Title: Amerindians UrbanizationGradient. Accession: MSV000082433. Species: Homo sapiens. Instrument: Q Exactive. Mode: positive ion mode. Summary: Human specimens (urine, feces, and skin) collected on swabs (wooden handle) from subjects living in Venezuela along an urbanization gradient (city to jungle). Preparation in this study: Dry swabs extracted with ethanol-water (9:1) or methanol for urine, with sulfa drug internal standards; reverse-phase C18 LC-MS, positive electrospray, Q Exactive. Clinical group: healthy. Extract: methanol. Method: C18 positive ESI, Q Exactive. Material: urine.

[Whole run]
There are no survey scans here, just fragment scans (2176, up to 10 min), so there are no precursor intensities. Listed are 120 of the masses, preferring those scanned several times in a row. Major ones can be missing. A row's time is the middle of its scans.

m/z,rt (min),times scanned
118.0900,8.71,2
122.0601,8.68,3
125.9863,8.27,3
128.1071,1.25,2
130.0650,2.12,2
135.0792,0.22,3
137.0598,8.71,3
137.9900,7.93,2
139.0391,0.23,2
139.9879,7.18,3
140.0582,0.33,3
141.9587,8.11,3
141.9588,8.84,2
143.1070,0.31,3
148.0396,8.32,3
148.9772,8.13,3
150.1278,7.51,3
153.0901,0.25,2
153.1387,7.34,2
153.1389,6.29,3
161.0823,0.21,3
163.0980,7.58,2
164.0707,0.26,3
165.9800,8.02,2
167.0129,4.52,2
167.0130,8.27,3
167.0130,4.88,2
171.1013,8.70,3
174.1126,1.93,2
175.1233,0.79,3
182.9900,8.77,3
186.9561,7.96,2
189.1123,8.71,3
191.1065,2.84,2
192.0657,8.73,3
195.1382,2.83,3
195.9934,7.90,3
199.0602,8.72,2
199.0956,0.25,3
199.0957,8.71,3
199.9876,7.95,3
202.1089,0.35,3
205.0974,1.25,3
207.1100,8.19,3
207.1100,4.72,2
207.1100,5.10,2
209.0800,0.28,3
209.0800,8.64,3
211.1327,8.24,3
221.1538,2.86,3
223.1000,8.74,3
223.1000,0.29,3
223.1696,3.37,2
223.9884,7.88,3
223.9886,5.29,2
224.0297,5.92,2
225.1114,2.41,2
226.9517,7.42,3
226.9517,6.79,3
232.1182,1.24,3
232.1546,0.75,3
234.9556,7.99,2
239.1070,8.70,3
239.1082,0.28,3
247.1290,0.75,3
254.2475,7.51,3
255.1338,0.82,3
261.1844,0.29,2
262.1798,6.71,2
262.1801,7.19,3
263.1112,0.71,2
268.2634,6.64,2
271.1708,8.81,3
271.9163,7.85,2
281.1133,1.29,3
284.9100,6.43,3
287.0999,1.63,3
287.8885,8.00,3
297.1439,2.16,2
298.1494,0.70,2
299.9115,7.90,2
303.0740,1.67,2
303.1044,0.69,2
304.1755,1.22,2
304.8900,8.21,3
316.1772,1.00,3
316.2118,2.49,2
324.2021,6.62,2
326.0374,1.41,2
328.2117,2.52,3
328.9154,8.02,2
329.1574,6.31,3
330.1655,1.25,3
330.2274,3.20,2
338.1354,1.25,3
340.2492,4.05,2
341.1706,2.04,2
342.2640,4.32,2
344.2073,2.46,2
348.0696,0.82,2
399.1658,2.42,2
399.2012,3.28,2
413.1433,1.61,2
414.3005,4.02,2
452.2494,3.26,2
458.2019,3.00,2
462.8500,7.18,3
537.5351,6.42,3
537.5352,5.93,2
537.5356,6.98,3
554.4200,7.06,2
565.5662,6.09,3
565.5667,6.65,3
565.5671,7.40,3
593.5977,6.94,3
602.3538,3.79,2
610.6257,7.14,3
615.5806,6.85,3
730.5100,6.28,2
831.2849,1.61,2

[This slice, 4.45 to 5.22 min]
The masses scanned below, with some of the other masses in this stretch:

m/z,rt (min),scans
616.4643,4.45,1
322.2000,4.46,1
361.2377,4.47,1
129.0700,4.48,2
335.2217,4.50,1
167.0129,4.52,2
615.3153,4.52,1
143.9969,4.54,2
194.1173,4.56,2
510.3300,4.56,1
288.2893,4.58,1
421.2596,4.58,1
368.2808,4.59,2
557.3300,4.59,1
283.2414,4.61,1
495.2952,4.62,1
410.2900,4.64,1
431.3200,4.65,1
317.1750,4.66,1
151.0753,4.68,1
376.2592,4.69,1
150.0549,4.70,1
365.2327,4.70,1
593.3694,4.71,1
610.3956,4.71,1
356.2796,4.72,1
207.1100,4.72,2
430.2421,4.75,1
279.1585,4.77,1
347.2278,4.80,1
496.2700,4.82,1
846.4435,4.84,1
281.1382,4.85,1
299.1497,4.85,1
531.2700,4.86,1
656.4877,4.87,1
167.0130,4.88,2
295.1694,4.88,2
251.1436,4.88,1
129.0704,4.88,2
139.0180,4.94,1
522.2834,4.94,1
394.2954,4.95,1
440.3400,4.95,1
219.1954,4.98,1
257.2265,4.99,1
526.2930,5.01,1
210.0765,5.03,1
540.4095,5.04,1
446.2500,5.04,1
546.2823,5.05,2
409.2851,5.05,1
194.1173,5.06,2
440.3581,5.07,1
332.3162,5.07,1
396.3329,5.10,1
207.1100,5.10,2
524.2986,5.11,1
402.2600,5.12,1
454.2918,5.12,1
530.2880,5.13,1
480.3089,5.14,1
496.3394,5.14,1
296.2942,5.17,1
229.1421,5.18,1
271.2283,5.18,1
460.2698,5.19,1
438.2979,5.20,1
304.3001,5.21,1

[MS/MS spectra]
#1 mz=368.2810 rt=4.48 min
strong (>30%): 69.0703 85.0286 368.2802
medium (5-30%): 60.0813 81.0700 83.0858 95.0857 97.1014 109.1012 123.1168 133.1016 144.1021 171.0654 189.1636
The ion is C21H38NO4+.
Fragment ions:
368.2802 = precursor
189.1636 = C14H21+ (loss of C7H17NO4)
171.0654 = C8H11O4+ (loss of C13H27N)
144.1021 = C7H14NO2+
133.1016 = C10H13+
123.1168 = C9H15+
109.1012 = C8H13+
97.1014 = C7H13+
95.0857 = C7H11+
85.0286 = C4H5O2+
83.0858 = C6H11+
81.0700 = C6H9+
69.0703 = C5H9+
60.0813 = C3H10N+

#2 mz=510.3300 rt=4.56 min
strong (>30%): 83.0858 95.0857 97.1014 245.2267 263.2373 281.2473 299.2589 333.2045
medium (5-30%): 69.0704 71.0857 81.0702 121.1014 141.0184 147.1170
Likely formula C24H44O10 ([M+NH4]+, ion C24H48NO10+).
Fragment ions:
299.2589 = C18H35O3+
281.2473 = C18H33O2+
263.2373 = C18H31O+
245.2267 = C18H29+
147.1170 = C11H15+
141.0184 = C6H5O4+
121.1014 = C9H13+
97.1014 = C7H13+
95.0857 = C7H11+
83.0858 = C6H11+
81.0702 = C6H9+
71.0857 = C5H11+
69.0704 = C5H9+

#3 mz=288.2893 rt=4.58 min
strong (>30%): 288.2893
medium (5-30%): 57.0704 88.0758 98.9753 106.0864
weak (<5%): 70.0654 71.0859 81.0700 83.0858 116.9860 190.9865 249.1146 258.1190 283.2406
The ion is C17H38NO2+.
Fragment ions:
288.2893 = precursor
106.0864 = C4H12NO2+ (loss of C13H26)
88.0758 = C4H10NO+
83.0858 = C6H11+
81.0700 = C6H9+
71.0859 = C5H11+
70.0654 = C4H8N+
57.0704 = C4H9+
Structure candidates for C17H34O2 [M+NH4]+, most likely first:
Methyl hexadecanoate, CCCCCCCCCCCCCCCC(=O)OC: 26%
FA 17:0, CCCCCCCCCCCCCCCCC(=O)O: 8%
something else: 66%

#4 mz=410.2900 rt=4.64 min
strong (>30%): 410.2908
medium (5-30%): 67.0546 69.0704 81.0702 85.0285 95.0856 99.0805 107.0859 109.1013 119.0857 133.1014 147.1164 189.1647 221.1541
The ion is C23H40NO5+.
Fragment ions:
410.2908 = precursor
221.1541 = C14H21O2+ (loss of C9H19NO3)
189.1647 = C14H21+
147.1164 = C11H15+
133.1014 = C10H13+
119.0857 = C9H11+
109.1013 = C8H13+
107.0859 = C8H11+
99.0805 = C6H11O+
95.0856 = C7H11+
85.0285 = C4H5O2+
81.0702 = C6H9+
69.0704 = C5H9+
67.0546 = C5H7+

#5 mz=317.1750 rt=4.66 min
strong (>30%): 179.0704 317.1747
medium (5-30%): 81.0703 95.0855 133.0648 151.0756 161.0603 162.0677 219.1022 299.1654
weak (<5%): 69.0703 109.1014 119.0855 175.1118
The ion is C19H25O4+.
Fragment ions:
317.1747 = precursor
299.1654 = C19H23O3+ (loss of H2O)
219.1022 = C13H15O3+ (loss of C6H10O)
179.0704 = C10H11O3+ (loss of C9H14O)
175.1118 = C12H15O+ (loss of C7H10O3)
161.0603 = C10H9O2+ (loss of C9H16O2)
151.0756 = C9H11O2+ (loss of C10H14O2)
133.0648 = C9H9O+ (loss of C10H16O3)
119.0855 = C9H11+ (loss of C10H14O4)
109.1014 = C8H13+
95.0855 = C7H11+
81.0703 = C6H9+
69.0703 = C5H9+

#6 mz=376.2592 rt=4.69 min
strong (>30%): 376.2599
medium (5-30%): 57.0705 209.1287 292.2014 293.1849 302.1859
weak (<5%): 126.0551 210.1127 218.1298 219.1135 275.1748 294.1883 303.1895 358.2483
The ion is C21H34N3O3+. Class: Benzene and substituted derivatives.
Fragment ions:
376.2599 = precursor
358.2483 = C21H32N3O2+ (loss of H2O)
302.1859 = C17H24N3O2+ (loss of C4H10O)
293.1849 = C16H25N2O3+ (loss of C5H9N)
292.2014 = C16H26N3O2+ (loss of C5H8O)
275.1748 = C16H23N2O2+ (loss of C5H11NO)
219.1135 = C12H15N2O2+ (loss of C9H19NO)
218.1298 = C12H16N3O+ (loss of C9H18O2)
210.1127 = C11H16NO3+ (loss of C10H18N2)
209.1287 = C11H17N2O2+ (loss of C10H17NO)
126.0551 = C6H8NO2+
57.0705 = C4H9+

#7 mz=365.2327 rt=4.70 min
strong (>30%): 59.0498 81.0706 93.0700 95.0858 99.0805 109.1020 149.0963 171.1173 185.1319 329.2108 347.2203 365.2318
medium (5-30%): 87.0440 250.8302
The ion is C21H33O5+.
Fragment ions:
365.2318 = precursor
329.2108 = C21H29O3+ (loss of 2 H2O)
185.1319 = C14H17+ (loss of C7H16O5)
171.1173 = C13H15+ (loss of C8H18O5)
149.0963 = C10H13O+
109.1020 = C8H13+
99.0805 = C6H11O+
95.0858 = C7H11+
93.0700 = C7H9+
87.0440 = C4H7O2+
81.0706 = C6H9+
59.0498 = C3H7O+
Structure candidates for C21H32O5 [M+H]+, most likely first:
Phellinignincisterol B, CC(C=CC(C)(O)C(C)(C)O)C1CCC2(O)C3=CC(=O)OC3CCC12C: 15%
Phellinignincisterol A, CC(C=CC(CO)C(C)(C)O)C1CCC2(O)C3=CC(=O)OC3CCC12C: 9%
Phellinignincisterol C, CC(C=CC(CO)C(C)(C)O)C1CCC2C3=CC(=O)OC3(O)CCC21C: 4%
something else: 72%

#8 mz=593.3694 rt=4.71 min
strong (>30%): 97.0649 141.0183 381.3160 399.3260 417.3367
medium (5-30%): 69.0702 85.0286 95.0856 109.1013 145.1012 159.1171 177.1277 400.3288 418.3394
Likely formula C33H52O9 ([M+H]+, ion C33H53O9+).
Fragment ions:
417.3367 = C27H45O3+ (loss of C6H8O6)
399.3260 = C27H43O2+ (loss of C6H10O7)
381.3160 = C27H41O+
177.1277 = C12H17O+
159.1171 = C12H15+
145.1012 = C11H13+
141.0183 = C6H5O4+
109.1013 = C8H13+
97.0649 = C6H9O+
95.0856 = C7H11+
85.0286 = C4H5O2+
69.0702 = C5H9+

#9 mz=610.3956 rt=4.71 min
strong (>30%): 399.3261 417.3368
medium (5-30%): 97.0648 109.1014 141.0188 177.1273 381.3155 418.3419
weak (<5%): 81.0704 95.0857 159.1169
Appears at about the same time as scan 8, and the two masses fit one molecule, C33H52O9, as [M+H]+ there and [M+NH4]+ here. So this ion is probably C33H56NO9+.
Fragment ions:
417.3368 = C27H45O3+ (loss of C6H11NO6)
399.3261 = C27H43O2+
381.3155 = C27H41O+
177.1273 = C12H17O+
159.1169 = C12H15+
141.0188 = C6H5O4+
109.1014 = C8H13+
97.0648 = C6H9O+
95.0857 = C7H11+
81.0704 = C6H9+

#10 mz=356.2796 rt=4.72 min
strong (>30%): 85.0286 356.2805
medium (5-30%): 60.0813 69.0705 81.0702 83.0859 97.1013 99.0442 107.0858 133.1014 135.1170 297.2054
Fragments are those of a acylcarnitine. Mass fits CAR 13:1, C20H37NO4, as [M+H]+.
Fragment ions:
356.2805 = precursor
297.2054 = C17H29O4+ (loss of C3H9N)
135.1170 = C10H15+
133.1014 = C10H13+
107.0858 = C8H11+
99.0442 = C5H7O2+
97.1013 = C7H13+
85.0286 = C4H5O2+
83.0859 = C6H11+
81.0702 = C6H9+
69.0705 = C5H9+
60.0813 = C3H10N+

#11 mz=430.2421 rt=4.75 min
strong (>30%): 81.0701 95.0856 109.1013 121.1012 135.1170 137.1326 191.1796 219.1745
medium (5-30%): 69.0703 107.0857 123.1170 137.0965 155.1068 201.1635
Likely formula C21H32O8 ([M+NH4]+, ion C21H36NO8+).
Fragment ions:
219.1745 = C15H23O+
201.1635 = C15H21+
191.1796 = C14H23+
155.1068 = C9H15O2+
137.1326 = C10H17+
137.0965 = C9H13O+
135.1170 = C10H15+
123.1170 = C9H15+
121.1012 = C9H13+
109.1013 = C8H13+
107.0857 = C8H11+
95.0856 = C7H11+
81.0701 = C6H9+
69.0703 = C5H9+

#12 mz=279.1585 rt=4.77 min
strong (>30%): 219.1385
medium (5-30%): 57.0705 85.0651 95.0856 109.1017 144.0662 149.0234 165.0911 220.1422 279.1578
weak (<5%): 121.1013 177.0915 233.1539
The ion is C16H23O4+.
Fragment ions:
279.1578 = precursor
233.1539 = C15H21O2+ (loss of CH2O2)
219.1385 = C14H19O2+ (loss of C2H4O2)
177.0915 = C11H13O2+ (loss of C5H10O2)
165.0911 = C10H13O2+ (loss of C6H10O2)
149.0234 = C8H5O3+ (loss of C8H18O)
121.1013 = C9H13+ (loss of C7H10O4)
109.1017 = C8H13+ (loss of C8H10O4)
95.0856 = C7H11+ (loss of C9H12O4)
85.0651 = C5H9O+ (loss of C11H14O3)
57.0705 = C4H9+

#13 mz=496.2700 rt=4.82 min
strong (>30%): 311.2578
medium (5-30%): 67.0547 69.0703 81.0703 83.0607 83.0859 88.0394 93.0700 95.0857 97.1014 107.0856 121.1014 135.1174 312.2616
The ion is C22H43NO9P+. Class: Glycerophospholipids.
Fragment ions:
311.2578 = C19H35O3+ (loss of C3H8NO6P)
135.1174 = C10H15+
121.1014 = C9H13+
107.0856 = C8H11+
97.1014 = C7H13+
95.0857 = C7H11+
93.0700 = C7H9+
88.0394 = C3H6NO2+
83.0859 = C6H11+
81.0703 = C6H9+
69.0703 = C5H9+
67.0547 = C5H7+

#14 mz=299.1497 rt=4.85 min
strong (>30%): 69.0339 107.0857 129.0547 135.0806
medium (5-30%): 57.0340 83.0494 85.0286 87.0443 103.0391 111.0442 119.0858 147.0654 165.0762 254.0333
Likely formula C15H22O6 ([M+H]+, ion C15H23O6+).
Fragment ions:
165.0762 = C6H13O5+ (loss of C9H10O)
147.0654 = C6H11O4+ (loss of C9H12O2)
135.0806 = C9H11O+ (loss of C6H12O5)
129.0547 = C6H9O3+ (loss of C9H14O3)
119.0858 = C9H11+ (loss of C6H12O6)
111.0442 = C6H7O2+ (loss of C9H16O4)
107.0857 = C8H11+ (loss of C7H12O6)
103.0391 = C4H7O3+ (loss of C11H16O3)
87.0443 = C4H7O2+
85.0286 = C4H5O2+
83.0494 = C5H7O+
69.0339 = C4H5O+
57.0340 = C3H5O+
Structure candidates for C15H22O6 [M+H]+, most likely first:
Cc1ccc(C2OCC(O)C(C(O)C(O)CO)O2)cc1C: 14%
Cc1ccc(C2OC(CO)C(O)C(C(O)CO)O2)cc1C: 11%
Cc1ccc(C2OCC(O)C(C(O)C(O)CO)O2)c(C)c1: 5%
something else: 70%

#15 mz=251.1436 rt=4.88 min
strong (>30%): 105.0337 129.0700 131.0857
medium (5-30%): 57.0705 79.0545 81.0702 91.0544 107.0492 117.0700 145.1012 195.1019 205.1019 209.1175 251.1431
The ion is C18H19O+.
Fragment ions:
251.1431 = precursor
205.1019 = C16H13+ (loss of C2H6O)
145.1012 = C11H13+ (loss of C7H6O)
131.0857 = C10H11+ (loss of C8H8O)
129.0700 = C10H9+ (loss of C8H10O)
117.0700 = C9H9+ (loss of C9H10O)
107.0492 = C7H7O+ (loss of C11H12)
105.0337 = C7H5O+ (loss of C11H14)
91.0544 = C7H7+ (loss of C11H12O)
81.0702 = C6H9+ (loss of C12H10O)
79.0545 = C6H7+ (loss of C12H12O)
57.0705 = C4H9+ (loss of C14H10O)

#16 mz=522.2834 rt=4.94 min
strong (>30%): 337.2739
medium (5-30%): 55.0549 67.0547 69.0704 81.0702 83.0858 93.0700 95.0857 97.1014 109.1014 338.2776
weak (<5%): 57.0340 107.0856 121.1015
The ion is C24H45NO9P+.
Fragment ions:
337.2739 = C21H37O3+ (loss of C3H8NO6P)
121.1015 = C9H13+
109.1014 = C8H13+
107.0856 = C8H11+
97.1014 = C7H13+
95.0857 = C7H11+
93.0700 = C7H9+
83.0858 = C6H11+
81.0702 = C6H9+
69.0704 = C5H9+
67.0547 = C5H7+
57.0340 = C3H5O+
55.0549 = C4H7+

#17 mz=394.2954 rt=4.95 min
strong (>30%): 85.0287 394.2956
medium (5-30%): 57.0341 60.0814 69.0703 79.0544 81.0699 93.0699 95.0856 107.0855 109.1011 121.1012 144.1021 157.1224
The ion is C23H40NO4+.
Fragment ions:
394.2956 = precursor
157.1224 = C9H17O2+
144.1021 = C7H14NO2+
121.1012 = C9H13+
109.1011 = C8H13+
107.0855 = C8H11+
95.0856 = C7H11+
93.0699 = C7H9+
85.0287 = C4H5O2+
81.0699 = C6H9+
79.0544 = C6H7+
69.0703 = C5H9+
60.0814 = C3H10N+
57.0341 = C3H5O+

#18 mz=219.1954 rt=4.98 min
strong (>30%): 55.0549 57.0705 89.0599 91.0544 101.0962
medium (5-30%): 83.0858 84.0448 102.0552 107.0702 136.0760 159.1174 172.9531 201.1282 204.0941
Likely formula C12H26O3 ([M+H]+, ion C12H27O3+). Class: Organooxygen compounds.
Fragment ions:
107.0702 = C4H11O3+ (loss of C8H16)
101.0962 = C6H13O+ (loss of C6H14O2)
83.0858 = C6H11+
57.0705 = C4H9+ (loss of C8H18O3)
55.0549 = C4H7+
Structure candidates for C12H26O3 [M+H]+, most likely first:
1-[2-(2-butoxyethoxy)ethoxy]butane, CCCCOCCOCCOCCCC: 38%
something else: 62%

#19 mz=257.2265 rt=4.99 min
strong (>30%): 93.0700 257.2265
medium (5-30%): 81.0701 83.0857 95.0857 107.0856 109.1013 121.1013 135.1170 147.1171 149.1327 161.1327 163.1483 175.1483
The ion is C19H29+.
Fragment ions:
257.2265 = precursor
175.1483 = C13H19+ (loss of C6H10)
163.1483 = C12H19+ (loss of C7H10)
161.1327 = C12H17+ (loss of C7H12)
149.1327 = C11H17+ (loss of C8H12)
147.1171 = C11H15+ (loss of C8H14)
135.1170 = C10H15+ (loss of C9H14)
121.1013 = C9H13+ (loss of C10H16)
109.1013 = C8H13+ (loss of C11H16)
107.0856 = C8H11+ (loss of C11H18)
95.0857 = C7H11+ (loss of C12H18)
93.0700 = C7H9+ (loss of C12H20)
83.0857 = C6H11+ (loss of C13H18)
81.0701 = C6H9+ (loss of C13H20)

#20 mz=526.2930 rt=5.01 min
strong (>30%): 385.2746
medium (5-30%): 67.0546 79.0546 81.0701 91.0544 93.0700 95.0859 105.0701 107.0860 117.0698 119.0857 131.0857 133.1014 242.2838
LPE 22:6, C27H44NO7P, [M+H]+; lysophosphatidylethanolamine by its class-specific fragments. Double-bond position and branching are not determined.
Fragment ions:
385.2746 = C25H37O3+ (loss of C2H8NO4P)
242.2838 = C16H36N+
133.1014 = C10H13+
131.0857 = C10H11+
119.0857 = C9H11+
117.0698 = C9H9+
107.0860 = C8H11+
105.0701 = C8H9+
95.0859 = C7H11+
93.0700 = C7H9+
91.0544 = C7H7+
81.0701 = C6H9+
79.0546 = C6H7+
67.0546 = C5H7+

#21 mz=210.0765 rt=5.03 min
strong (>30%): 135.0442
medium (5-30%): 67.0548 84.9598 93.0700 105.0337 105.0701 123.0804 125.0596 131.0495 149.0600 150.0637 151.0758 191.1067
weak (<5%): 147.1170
The ion is C10H12NO4+.
Fragment ions:
151.0758 = C9H11O2+ (loss of CHNO2)
149.0600 = C9H9O2+ (loss of CH3NO2)
135.0442 = C8H7O2+ (loss of C2H5NO2)
131.0495 = C9H7O+ (loss of CH5NO3)
125.0596 = C7H9O2+ (loss of C3H3NO2)
123.0804 = C8H11O+ (loss of C2HNO3)
105.0701 = C8H9+ (loss of C2H3NO4)
105.0337 = C7H5O+ (loss of C3H7NO3)
93.0700 = C7H9+ (loss of C3H3NO4)
67.0548 = C5H7+ (loss of C5H5NO4)

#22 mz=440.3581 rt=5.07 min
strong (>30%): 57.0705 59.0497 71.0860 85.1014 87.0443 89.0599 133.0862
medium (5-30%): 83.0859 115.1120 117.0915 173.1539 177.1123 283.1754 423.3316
Likely formula C22H46O7 ([M+NH4]+, ion C22H50NO7+).
Fragment ions:
423.3316 = C22H47O7+ (loss of NH3)
283.1754 = C12H27O7+ (loss of C10H23N)
177.1123 = C8H17O4+
173.1539 = C10H21O2+
133.0862 = C6H13O3+
117.0915 = C6H13O2+
115.1120 = C7H15O+
89.0599 = C4H9O2+
87.0443 = C4H7O2+
85.1014 = C6H13+
83.0859 = C6H11+
71.0860 = C5H11+
59.0497 = C3H7O+
57.0705 = C4H9+
Structure candidates for C22H46O7 [M+NH4]+, most likely first:
CCCCCCCCCCOCCOCCOCCOCCOCCOCCO: 44%
CC(C)CCCCCCCOCCOCCOCCOCCOCCOCCO: 7%
something else: 49%

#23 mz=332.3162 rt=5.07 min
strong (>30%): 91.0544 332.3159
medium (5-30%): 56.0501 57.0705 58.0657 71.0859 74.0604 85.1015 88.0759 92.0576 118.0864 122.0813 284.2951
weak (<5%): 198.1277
Tentative composition C19H42NO3+.
Fragment ions:
332.3159 = precursor
284.2951 = C18H38NO+ (loss of CH4O2)
122.0813 = C4H12NO3+
118.0864 = C5H12NO2+
91.0544 = C7H7+
88.0759 = C4H10NO+
85.1015 = C6H13+
74.0604 = C3H8NO+
71.0859 = C5H11+
58.0657 = C3H8N+
57.0705 = C4H9+
56.0501 = C3H6N+

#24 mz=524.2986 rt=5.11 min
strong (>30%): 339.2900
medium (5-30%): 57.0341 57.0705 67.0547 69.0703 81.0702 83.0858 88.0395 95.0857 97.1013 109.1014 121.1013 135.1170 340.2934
The ion is C24H47NO9P+.
Fragment ions:
339.2900 = C21H39O3+ (loss of C3H8NO6P)
135.1170 = C10H15+
121.1013 = C9H13+
109.1014 = C8H13+
97.1013 = C7H13+
95.0857 = C7H11+
88.0395 = C3H6NO2+
83.0858 = C6H11+
81.0702 = C6H9+
69.0703 = C5H9+
67.0547 = C5H7+
57.0705 = C4H9+
57.0341 = C3H5O+

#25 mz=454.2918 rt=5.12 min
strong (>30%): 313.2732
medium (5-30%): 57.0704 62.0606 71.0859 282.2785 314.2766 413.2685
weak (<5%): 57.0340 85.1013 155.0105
Fragments are those of a lysophosphatidylethanolamine. Mass fits LPE 16:0, C21H44NO7P, as [M+H]+.
Fragment ions:
413.2685 = C19H42O7P+ (loss of C2H3N)
313.2732 = C19H37O3+ (loss of C2H8NO4P)
282.2785 = C18H36NO+ (loss of C3H9O6P)
155.0105 = C3H8O5P+
85.1013 = C6H13+
71.0859 = C5H11+
62.0606 = C2H8NO+
57.0704 = C4H9+
57.0340 = C3H5O+

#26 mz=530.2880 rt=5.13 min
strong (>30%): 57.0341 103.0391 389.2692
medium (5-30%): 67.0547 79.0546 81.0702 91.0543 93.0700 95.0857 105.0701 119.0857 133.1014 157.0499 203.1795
The ion is C26H45NO8P+.
Fragment ions:
389.2692 = C24H37O4+ (loss of C2H8NO4P)
203.1795 = C15H23+
157.0499 = C7H9O4+
133.1014 = C10H13+
119.0857 = C9H11+
105.0701 = C8H9+
103.0391 = C4H7O3+
95.0857 = C7H11+
93.0700 = C7H9+
91.0543 = C7H7+
81.0702 = C6H9+
79.0546 = C6H7+
67.0547 = C5H7+
57.0341 = C3H5O+

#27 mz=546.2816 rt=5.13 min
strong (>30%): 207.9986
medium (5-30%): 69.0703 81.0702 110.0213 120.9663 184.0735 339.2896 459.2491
Likely the lipid LPS 18:1 (C24H46NO9P, [M+Na]+).
Fragment ions:
339.2896 = C21H39O3+
207.9986 = C3H8NNaO6P+
110.0213 = C3H5NNaO2+
81.0702 = C6H9+
69.0703 = C5H9+

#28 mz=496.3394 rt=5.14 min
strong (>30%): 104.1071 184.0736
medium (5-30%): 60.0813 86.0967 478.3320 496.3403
[M+H]+ of LPC 16:0, C24H50NO7P (rule-based lipid annotation).
Fragment ions:
496.3403 = precursor
478.3320 = C24H49NO6P+ (loss of H2O)
184.0736 = C5H15NO4P+
104.1071 = C5H14NO+
86.0967 = C5H12N+
60.0813 = C3H10N+

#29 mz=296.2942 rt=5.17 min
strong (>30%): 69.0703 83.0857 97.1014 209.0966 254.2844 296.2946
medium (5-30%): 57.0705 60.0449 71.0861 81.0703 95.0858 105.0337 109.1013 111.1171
The ion is C19H38NO+.
Fragment ions:
296.2946 = precursor
254.2844 = C17H36N+ (loss of C2H2O)
111.1171 = C8H15+ (loss of C11H23NO)
109.1013 = C8H13+ (loss of C11H25NO)
97.1014 = C7H13+ (loss of C12H25NO)
95.0858 = C7H11+
83.0857 = C6H11+
81.0703 = C6H9+
71.0861 = C5H11+
69.0703 = C5H9+
60.0449 = C2H6NO+
57.0705 = C4H9+

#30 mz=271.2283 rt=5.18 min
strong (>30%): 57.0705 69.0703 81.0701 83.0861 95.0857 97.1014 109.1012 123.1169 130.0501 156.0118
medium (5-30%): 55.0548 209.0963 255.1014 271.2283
The ion is C16H31O3+.
Fragment ions:
271.2283 = precursor
123.1169 = C9H15+ (loss of C7H16O3)
109.1012 = C8H13+ (loss of C8H18O3)
97.1014 = C7H13+ (loss of C9H18O3)
95.0857 = C7H11+ (loss of C9H20O3)
83.0861 = C6H11+ (loss of C10H20O3)
81.0701 = C6H9+ (loss of C10H22O3)
69.0703 = C5H9+
57.0705 = C4H9+
55.0548 = C4H7+
Structure candidates for C16H30O3 [M+H]+, most likely first:
9-Oxohexadecanoic acid, CCCCCCCC(=O)CCCCCCCC(=O)O: 23%
10-keto palmitic acid, CCCCCCC(=O)CCCCCCCCC(=O)O: 5%
something else: 72%

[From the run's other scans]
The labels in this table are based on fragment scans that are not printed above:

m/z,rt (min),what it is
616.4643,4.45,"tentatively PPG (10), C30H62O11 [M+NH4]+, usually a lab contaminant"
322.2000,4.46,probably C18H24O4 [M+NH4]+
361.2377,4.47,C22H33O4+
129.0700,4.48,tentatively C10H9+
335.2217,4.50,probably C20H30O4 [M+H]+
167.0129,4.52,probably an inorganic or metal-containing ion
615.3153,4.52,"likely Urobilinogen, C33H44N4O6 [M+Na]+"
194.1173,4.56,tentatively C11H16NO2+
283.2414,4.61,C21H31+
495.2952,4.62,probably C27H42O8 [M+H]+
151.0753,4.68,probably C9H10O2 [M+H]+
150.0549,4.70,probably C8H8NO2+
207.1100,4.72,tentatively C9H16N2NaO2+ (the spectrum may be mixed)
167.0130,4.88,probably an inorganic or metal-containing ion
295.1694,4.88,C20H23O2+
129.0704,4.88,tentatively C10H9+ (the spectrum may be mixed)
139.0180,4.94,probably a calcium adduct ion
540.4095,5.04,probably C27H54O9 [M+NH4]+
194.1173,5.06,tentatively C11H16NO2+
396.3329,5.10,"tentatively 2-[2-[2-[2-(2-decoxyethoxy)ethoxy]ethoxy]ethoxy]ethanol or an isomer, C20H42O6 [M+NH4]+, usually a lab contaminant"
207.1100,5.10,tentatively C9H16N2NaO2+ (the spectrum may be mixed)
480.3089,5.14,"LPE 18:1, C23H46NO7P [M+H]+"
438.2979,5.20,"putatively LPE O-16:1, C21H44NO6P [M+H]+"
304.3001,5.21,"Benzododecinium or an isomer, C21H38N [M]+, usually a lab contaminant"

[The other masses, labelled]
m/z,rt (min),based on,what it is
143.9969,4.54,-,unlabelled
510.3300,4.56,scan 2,probably C24H44O10 [M+NH4]+
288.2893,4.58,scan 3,C17H38NO2+
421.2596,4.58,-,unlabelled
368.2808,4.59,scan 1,C21H38NO4+
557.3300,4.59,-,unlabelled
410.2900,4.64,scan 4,C23H40NO5+
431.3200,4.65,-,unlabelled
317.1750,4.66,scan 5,C19H25O4+
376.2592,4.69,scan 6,C21H34N3O3+
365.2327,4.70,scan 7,C21H33O5+
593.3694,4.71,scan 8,probably C33H52O9 [M+H]+
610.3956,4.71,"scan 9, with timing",probably [M+NH4]+ of the molecule that gives 593.3694 (C33H52O9)
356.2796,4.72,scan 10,"CAR 13:1, C20H37NO4 [M+H]+"
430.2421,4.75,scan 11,probably C21H32O8 [M+NH4]+
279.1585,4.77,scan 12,C16H23O4+
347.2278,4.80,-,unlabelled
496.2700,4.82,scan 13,C22H43NO9P+
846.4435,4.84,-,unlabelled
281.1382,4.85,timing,probably [M+H-H2O]+ of the molecule that gives 299.1497 (C15H22O6)
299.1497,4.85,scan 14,probably C15H22O6 [M+H]+
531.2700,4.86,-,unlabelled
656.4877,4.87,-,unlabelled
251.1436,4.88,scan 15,C18H19O+
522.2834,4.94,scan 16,C24H45NO9P+
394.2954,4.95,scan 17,C23H40NO4+
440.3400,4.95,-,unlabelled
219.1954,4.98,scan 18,probably C12H26O3 [M+H]+
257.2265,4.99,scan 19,C19H29+
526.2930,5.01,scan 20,"LPE 22:6, C27H44NO7P [M+H]+"
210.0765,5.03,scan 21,C10H12NO4+
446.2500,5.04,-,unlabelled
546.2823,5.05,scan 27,"likely LPS 18:1, C24H46NO9P [M+Na]+"
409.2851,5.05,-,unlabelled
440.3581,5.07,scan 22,probably C22H46O7 [M+NH4]+
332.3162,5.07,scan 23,tentatively C19H42NO3+
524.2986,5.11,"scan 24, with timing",probably [M+H]+ of the molecule that gives 546.2823 (likely LPS 18:1)
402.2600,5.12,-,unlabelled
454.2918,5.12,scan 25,"LPE 16:0, C21H44NO7P [M+H]+"
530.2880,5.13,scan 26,C26H45NO8P+
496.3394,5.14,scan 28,"LPC 16:0, C24H50NO7P [M+H]+"
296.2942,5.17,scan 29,C19H38NO+
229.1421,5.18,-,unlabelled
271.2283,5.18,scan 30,C16H31O3+
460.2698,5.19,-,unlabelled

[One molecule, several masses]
- At 4.71 min, 2 masses probably come from one molecule, C33H52O9: 593.3694 [M+H]+ and 610.3956 [M+NH4]+.
- At 4.85 min, 2 masses probably come from one molecule, C15H22O6: 299.1497 [M+H]+ and 281.1382 [M+H-H2O]+.
- At 5.05 min, 2 masses probably come from one molecule, likely LPS 18:1 (C24H46NO9P): 546.2823 [M+Na]+ and 524.2986 [M+H]+.